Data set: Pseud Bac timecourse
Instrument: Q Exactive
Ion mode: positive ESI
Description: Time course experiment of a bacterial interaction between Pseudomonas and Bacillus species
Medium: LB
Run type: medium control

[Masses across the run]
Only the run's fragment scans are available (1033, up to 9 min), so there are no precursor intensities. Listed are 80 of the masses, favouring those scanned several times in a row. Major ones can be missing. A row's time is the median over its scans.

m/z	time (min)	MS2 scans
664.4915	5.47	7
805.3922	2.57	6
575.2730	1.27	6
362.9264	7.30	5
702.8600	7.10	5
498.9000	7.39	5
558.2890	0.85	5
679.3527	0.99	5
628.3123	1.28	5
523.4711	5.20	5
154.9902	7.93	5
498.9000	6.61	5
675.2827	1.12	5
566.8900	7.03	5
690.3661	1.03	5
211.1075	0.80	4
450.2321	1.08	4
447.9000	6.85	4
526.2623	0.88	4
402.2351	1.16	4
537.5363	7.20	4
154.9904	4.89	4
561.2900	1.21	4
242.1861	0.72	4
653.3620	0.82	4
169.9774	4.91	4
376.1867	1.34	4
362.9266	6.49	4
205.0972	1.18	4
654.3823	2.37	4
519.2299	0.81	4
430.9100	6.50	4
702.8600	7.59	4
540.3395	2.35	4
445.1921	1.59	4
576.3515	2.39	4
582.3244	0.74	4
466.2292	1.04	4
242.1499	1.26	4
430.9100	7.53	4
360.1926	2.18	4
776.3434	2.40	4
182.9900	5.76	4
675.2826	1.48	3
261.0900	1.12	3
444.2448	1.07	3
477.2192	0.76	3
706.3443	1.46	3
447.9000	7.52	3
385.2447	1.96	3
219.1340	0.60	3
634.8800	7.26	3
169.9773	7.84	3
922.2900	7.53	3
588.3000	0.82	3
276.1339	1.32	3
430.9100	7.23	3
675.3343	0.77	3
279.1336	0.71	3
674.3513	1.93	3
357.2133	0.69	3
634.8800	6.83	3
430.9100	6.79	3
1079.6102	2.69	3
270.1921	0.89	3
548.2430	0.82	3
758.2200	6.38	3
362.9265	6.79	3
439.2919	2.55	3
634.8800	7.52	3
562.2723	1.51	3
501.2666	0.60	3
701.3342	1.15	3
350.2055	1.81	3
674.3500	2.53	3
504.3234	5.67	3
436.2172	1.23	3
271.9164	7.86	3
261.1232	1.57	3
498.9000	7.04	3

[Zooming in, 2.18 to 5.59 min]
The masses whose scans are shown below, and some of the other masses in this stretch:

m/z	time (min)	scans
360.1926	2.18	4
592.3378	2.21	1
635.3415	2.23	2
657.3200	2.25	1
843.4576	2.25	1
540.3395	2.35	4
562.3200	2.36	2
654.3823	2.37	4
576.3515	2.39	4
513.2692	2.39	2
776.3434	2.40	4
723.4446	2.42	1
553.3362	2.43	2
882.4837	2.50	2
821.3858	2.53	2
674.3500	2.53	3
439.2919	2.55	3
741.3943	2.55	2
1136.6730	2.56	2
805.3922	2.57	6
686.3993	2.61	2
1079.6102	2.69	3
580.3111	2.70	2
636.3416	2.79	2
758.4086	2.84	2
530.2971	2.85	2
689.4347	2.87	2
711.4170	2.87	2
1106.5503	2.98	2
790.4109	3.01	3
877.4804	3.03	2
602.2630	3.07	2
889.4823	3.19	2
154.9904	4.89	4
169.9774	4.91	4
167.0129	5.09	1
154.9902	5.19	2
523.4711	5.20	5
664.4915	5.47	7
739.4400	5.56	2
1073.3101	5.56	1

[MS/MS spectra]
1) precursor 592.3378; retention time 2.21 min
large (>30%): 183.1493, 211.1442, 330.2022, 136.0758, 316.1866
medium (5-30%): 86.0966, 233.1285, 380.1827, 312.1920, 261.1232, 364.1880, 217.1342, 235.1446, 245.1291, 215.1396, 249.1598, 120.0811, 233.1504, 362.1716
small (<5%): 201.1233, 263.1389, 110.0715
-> By mass alone: 136.0758 C8H10NO+, 120.0811 C8H10N+, 86.0966 C5H12N+. Candidate ion formulas, none certain: C34H46N3O6+ 0.34.

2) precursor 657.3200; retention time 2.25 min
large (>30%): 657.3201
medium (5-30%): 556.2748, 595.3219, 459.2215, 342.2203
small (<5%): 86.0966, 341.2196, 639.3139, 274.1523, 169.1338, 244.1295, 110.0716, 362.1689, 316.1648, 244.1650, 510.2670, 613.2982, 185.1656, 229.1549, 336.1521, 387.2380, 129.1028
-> Ion C30H46N6NaO9+, likely [M+Na]+ of C30H46N6O9; structure open. This scan alone may not settle the call.
Peak formulas, by exact mass: m/z 86.0966 C5H12N+; m/z 110.0716 C5H8N3+; m/z 129.1028 C6H13N2O+; m/z 169.1338 C9H17N2O+; m/z 185.1656 C10H21N2O+; m/z 229.1549 C11H21N2O3+; m/z 244.1295 C10H18N3O4+; m/z 244.1650 C11H22N3O3+; m/z 274.1523 C13H21N3NaO2+; m/z 341.2196 C19H30N2NaO2+; m/z 342.2203 C23H29NNa+; m/z 362.1689 C16H25N3NaO5+; m/z 459.2215 C21H32N4NaO6+; m/z 595.3219 C29H44N6NaO6+ loss of CH2O3; m/z 657.3201 C30H46N6NaO9+ precursor
Possible structures for C30H46N6O9 [M+Na]+ (probability): CC(C)CC(NC(=O)C1CCCN1C(=O)C1CCC(=O)N1)C(=O)N1CCCC1C(=O)N1CCCC1C(=O)NC(C(=O)O)C(C)O (in silico) 0.10; CCC(C)C(NC(=O)C1CCCN1C(=O)C1CCC(=O)N1)C(=O)N1CCCC1C(=O)N1CCCC1C(=O)NC(C(=O)O)C(C)O (in silico) 0.06; something else 0.84

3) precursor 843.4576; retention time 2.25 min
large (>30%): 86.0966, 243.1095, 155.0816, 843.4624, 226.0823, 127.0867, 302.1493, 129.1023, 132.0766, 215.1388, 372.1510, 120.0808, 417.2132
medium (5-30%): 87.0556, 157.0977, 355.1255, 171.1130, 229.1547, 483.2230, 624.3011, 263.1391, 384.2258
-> Tentative composition C41H63N8O11+.
Peak formulas, by exact mass: m/z 86.0966 C5H12N+; m/z 87.0556 C3H7N2O+; m/z 120.0808 C8H10N+; m/z 127.0867 C6H11N2O+; m/z 129.1023 C6H13N2O+; m/z 132.0766 C4H10N3O2+; m/z 155.0816 C7H11N2O2+; m/z 157.0977 C7H13N2O2+; m/z 171.1130 C8H15N2O2+; m/z 215.1388 C10H19N2O3+; m/z 226.0823 C9H12N3O4+; m/z 229.1547 C11H21N2O3+; m/z 263.1391 C14H19N2O3+; m/z 302.1493 C16H20N3O3+; m/z 843.4624 C41H63N8O11+ precursor

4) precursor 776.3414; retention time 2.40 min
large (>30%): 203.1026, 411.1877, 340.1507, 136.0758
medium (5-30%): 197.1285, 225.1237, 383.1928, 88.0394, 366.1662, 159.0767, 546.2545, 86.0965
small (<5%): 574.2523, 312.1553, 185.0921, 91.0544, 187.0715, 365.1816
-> By mass alone: 159.0767 C6H11N2O3+, 136.0758 C8H10NO+, 88.0394 C3H6NO2+, 86.0965 C5H12N+.

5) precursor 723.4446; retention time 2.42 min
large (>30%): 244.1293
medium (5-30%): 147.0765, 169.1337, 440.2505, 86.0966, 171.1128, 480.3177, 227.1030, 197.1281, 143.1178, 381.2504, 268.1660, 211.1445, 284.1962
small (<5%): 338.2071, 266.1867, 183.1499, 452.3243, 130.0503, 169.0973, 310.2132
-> By mass alone: 171.1128 C8H15N2O2+, 169.1337 C9H17N2O+, 147.0765 C5H11N2O3+, 143.1178 C7H15N2O+, 86.0966 C5H12N+.

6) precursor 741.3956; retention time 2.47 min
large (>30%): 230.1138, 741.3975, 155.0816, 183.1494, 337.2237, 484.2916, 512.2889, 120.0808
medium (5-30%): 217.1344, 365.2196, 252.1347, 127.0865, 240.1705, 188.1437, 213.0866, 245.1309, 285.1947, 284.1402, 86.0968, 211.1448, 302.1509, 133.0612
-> Ion C36H53N8O9+, likely [M+H]+ of C36H52N8O9; structure open.
Peak formulas, by exact mass: m/z 86.0968 C5H12N+; m/z 120.0808 C8H10N+; m/z 127.0865 C6H11N2O+; m/z 133.0612 C4H9N2O3+; m/z 155.0816 C7H11N2O2+; m/z 183.1494 C10H19N2O+; m/z 188.1437 C13H18N+; m/z 211.1448 C11H19N2O2+; m/z 213.0866 C9H13N2O4+; m/z 217.1344 C13H17N2O+; m/z 230.1138 C9H16N3O4+; m/z 240.1705 C12H22N3O2+; m/z 252.1347 C12H18N3O3+; m/z 284.1402 C16H18N3O2+; m/z 285.1947 C16H23N5+•; m/z 337.2237 C17H29N4O3+; m/z 741.3975 C36H53N8O9+ precursor
Possible structures for C36H52N8O9 [M+H]+ (probability): CCC(C)C(NC(=O)C1CCCN1C(=O)CNC(=O)C1CCCN1C(=O)C(N)Cc1ccccc1)C(=O)N1CCCC1C(=O)NC(CC(N)=O)C(=O)O 0.47; something else 0.53

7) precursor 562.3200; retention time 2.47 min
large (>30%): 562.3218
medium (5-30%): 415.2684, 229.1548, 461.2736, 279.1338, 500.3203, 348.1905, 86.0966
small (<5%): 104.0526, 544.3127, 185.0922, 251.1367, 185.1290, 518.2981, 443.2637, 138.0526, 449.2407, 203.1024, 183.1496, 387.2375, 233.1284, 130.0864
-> [M+Na]+ of C26H45N5O7; a weak lead is CCC(C)C(N)C(=O)N1CCCC1C(=O)N1CCCC1C(=O)NC(CC(C)C)C(=O)NC(C(=O)O)C(C)O or something close to it. Likely class: Polypeptides.
Peak formulas, by exact mass: m/z 86.0966 C5H12N+; m/z 138.0526 C5H9NNaO2+; m/z 183.1496 C10H19N2O+; m/z 185.0922 C8H13N2O3+; m/z 185.1290 C9H17N2O2+; m/z 203.1024 C8H15N2O4+; m/z 229.1548 C11H21N2O3+; m/z 233.1284 C13H17N2O2+; m/z 251.1367 C11H20N2NaO3+; m/z 279.1338 C14H19N2O4+; m/z 443.2637 C22H36N4NaO4+; m/z 461.2736 C22H38N4NaO5+; m/z 500.3203 C25H43N5NaO4+ loss of CH2O3; m/z 562.3218 C26H45N5NaO7+ precursor
Possible structures for C26H45N5O7 [M+Na]+ (probability): CCC(C)C(N)C(=O)N1CCCC1C(=O)N1CCCC1C(=O)NC(CC(C)C)C(=O)NC(C(=O)O)C(C)O 0.26; CCC(C)C(N)C(=O)N1CCCC1C(=O)N1CCCC1C(=O)NC(C(=O)NC(C(=O)O)C(C)O)C(C)CC (in silico) 0.05; CC(C)CC(N)C(=O)N1CCCC1C(=O)N1CCCC1C(=O)NC(CC(C)C)C(=O)NC(C(=O)O)C(C)O (in silico) 0.03; CCC(C)C(NC(=O)C1CCCN1C(=O)C1CCCN1C(=O)C(N)CC(C)C)C(=O)NC(C(=O)O)C(C)O (in silico) 0.03; something else 0.63

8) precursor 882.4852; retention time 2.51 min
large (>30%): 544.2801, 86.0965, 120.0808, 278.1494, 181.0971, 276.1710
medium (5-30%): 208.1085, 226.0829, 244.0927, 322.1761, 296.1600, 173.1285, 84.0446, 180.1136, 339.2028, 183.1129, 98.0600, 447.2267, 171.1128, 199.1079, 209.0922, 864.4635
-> By mass alone: 173.1285 C8H17N2O2+, 171.1128 C8H15N2O2+, 120.0808 C8H10N+, 98.0600 C5H8NO+, 86.0965 C5H12N+, 84.0446 C4H6NO+.

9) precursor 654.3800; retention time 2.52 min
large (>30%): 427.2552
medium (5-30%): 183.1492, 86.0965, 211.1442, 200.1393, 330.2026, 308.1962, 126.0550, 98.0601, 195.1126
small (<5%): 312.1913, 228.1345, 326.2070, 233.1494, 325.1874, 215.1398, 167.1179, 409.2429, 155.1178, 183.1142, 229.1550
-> [M+H]+ of C30H51N7O9; a weak lead is CCC(C)C(NC(=O)C(N)CC(N)=O)C(=O)N1CCCC1C(=O)N1CCCC1C(=O)NC(CC(C)C)C(=O)NC(C(=O)O)C(C)O or something close to it. Likely class: Polypeptides.
Peak formulas, by exact mass: m/z 86.0965 C5H12N+; m/z 98.0601 C5H8NO+; m/z 126.0550 C6H8NO2+; m/z 183.1492 C10H19N2O+; m/z 195.1126 C10H15N2O2+; m/z 200.1393 C9H18N3O2+; m/z 211.1442 C11H19N2O2+; m/z 228.1345 C10H18N3O3+; m/z 308.1962 C16H26N3O3+; m/z 312.1913 C15H26N3O4+; m/z 427.2552 C20H35N4O6+

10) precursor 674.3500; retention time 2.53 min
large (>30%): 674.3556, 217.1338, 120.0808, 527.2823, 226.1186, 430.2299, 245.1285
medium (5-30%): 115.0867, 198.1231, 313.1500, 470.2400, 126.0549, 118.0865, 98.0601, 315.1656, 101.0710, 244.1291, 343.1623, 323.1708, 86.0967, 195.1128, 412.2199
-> By mass alone: 126.0549 C6H8NO2+, 120.0808 C8H10N+, 118.0865 C5H12NO2+, 115.0867 C5H11N2O+, 101.0710 C4H9N2O+, 98.0601 C5H8NO+, 86.0967 C5H12N+.

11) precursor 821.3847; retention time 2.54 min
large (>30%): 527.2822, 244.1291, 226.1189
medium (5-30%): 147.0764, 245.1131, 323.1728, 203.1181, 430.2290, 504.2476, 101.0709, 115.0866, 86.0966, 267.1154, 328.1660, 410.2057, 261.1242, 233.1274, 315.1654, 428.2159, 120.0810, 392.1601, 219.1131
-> By mass alone: 147.0764 C5H11N2O3+, 120.0810 C8H10N+, 115.0866 C5H11N2O+, 101.0709 C4H9N2O+, 86.0966 C5H12N+.

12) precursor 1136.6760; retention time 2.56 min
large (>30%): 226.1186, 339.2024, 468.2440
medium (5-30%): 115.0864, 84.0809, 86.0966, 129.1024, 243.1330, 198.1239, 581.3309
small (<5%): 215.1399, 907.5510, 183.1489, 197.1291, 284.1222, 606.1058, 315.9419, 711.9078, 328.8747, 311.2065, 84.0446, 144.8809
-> By mass alone: 129.1024 C6H13N2O+, 115.0864 C5H11N2O+, 86.0966 C5H12N+, 84.0809 C5H10N+.

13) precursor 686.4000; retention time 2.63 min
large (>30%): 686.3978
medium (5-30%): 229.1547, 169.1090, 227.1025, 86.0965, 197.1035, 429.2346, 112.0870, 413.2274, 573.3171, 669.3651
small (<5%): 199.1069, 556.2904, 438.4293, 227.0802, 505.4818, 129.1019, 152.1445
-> [M+H]+ of C33H51N9O7; a weak lead is CCC(C)C(NC(=O)C1CCCN1C(=O)C(Cc1ccccc1)NC(=O)C1CCCN1C(=O)CNC(=O)C(N)CCCNC(=N)N)C(=O)O or something close to it. This scan alone may not settle the call.
Peak formulas, by exact mass: m/z 86.0965 C5H12N+; m/z 112.0870 C5H10N3+; m/z 129.1019 C6H13N2O+; m/z 169.1090 C7H13N4O+; m/z 197.1035 C8H13N4O2+; m/z 227.0802 C11H9N5O+•; m/z 227.1025 C10H15N2O4+; m/z 229.1547 C11H21N2O3+; m/z 413.2274 C20H33N2O7+; m/z 686.3978 C33H52N9O7+ precursor

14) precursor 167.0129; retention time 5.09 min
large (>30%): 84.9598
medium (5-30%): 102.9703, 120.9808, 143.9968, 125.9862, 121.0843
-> Reads as inorganic or metal-containing ion.

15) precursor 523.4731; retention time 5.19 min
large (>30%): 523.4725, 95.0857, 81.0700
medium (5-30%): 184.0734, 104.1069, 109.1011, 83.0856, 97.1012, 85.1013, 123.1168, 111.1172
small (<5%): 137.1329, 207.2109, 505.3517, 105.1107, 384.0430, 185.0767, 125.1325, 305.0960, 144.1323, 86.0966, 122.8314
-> By mass alone: 137.1329 C10H17+, 125.1325 C9H17+, 123.1168 C9H15+, 111.1172 C8H15+, 109.1011 C8H13+, 104.1069 C5H14NO+, 97.1012 C7H13+, 95.0857 C7H11+, 86.0966 C5H12N+, 85.1013 C6H13+, 83.0856 C6H11+, 81.0700 C6H9+.

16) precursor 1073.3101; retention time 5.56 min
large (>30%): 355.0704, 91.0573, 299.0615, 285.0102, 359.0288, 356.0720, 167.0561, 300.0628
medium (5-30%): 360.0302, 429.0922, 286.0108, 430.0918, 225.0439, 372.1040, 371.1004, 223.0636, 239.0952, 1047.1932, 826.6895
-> Reads as siloxane background ion.

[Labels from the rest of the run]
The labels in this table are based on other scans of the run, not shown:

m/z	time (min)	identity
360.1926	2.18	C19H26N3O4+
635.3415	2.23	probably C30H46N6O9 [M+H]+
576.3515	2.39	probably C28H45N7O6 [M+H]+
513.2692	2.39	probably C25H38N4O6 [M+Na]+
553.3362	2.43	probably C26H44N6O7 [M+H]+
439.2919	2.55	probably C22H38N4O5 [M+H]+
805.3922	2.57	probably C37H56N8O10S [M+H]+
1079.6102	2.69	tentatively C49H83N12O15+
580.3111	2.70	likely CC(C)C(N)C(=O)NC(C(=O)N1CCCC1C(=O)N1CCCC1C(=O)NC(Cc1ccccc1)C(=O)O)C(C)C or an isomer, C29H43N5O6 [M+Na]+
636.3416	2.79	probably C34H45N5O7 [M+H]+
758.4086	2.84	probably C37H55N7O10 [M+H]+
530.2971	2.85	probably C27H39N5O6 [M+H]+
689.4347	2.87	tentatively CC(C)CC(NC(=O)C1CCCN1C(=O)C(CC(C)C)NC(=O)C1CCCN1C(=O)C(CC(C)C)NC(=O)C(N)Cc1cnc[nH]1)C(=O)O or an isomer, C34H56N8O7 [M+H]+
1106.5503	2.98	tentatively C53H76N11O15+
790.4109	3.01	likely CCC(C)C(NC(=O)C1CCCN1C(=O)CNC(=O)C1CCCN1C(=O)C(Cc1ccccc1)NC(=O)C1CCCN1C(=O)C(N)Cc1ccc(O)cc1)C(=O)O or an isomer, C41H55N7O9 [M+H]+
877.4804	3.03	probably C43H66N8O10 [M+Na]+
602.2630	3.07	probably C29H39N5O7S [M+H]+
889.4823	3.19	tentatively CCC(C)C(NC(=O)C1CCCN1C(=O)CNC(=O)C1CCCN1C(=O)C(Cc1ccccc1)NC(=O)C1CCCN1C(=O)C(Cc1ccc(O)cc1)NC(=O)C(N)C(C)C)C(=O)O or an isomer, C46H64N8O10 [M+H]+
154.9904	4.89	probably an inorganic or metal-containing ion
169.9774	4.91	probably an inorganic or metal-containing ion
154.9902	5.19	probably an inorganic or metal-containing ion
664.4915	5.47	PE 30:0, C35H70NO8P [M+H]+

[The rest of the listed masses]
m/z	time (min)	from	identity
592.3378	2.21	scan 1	no label
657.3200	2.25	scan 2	probably C30H46N6O9 [M+Na]+
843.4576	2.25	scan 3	tentatively C41H63N8O11+
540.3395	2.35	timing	probably [M+H]+ of the molecule that gives 562.3200 (C26H45N5O7)
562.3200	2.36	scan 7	tentatively CCC(C)C(N)C(=O)N1CCCC1C(=O)N1CCCC1C(=O)NC(CC(C)C)C(=O)NC(C(=O)O)C(C)O or an isomer, C26H45N5O7 [M+Na]+
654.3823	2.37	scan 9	tentatively CCC(C)C(NC(=O)C(N)CC(N)=O)C(=O)N1CCCC1C(=O)N1CCCC1C(=O)NC(CC(C)C)C(=O)NC(C(=O)O)C(C)O or an isomer, C30H51N7O9 [M+H]+
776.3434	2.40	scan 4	no label
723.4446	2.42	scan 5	no label
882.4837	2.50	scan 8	no label
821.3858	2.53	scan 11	no label
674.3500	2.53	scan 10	no label
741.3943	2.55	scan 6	probably C36H52N8O9 [M+H]+
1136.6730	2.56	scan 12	no label
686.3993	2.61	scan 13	tentatively CCC(C)C(NC(=O)C1CCCN1C(=O)C(Cc1ccccc1)NC(=O)C1CCCN1C(=O)CNC(=O)C(N)CCCNC(=N)N)C(=O)O or an isomer, C33H51N9O7 [M+H]+
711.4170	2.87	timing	probably [M+Na]+ of the molecule that gives 689.4347 (C34H56N8O7)
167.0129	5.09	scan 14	probably an inorganic or metal-containing ion
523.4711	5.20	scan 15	no label
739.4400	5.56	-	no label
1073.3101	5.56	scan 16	probably a siloxane background ion

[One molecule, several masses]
- At 2.36 min, 2 masses probably come from one molecule, tentatively CCC(C)C(N)C(=O)N1CCCC1C(=O)N1CCCC1C(=O)NC(CC(C)C)C(=O)NC(C(=O)O)C(C)O or an isomer (C26H45N5O7): 562.3200 [M+Na]+ and 540.3395 [M+H]+.
- At 2.87 min, 2 masses probably come from one molecule, tentatively CC(C)CC(NC(=O)C1CCCN1C(=O)C(CC(C)C)NC(=O)C1CCCN1C(=O)C(CC(C)C)NC(=O)C(N)Cc1cnc[nH]1)C(=O)O or an isomer (C34H56N8O7): 689.4347 [M+H]+ and 711.4170 [M+Na]+.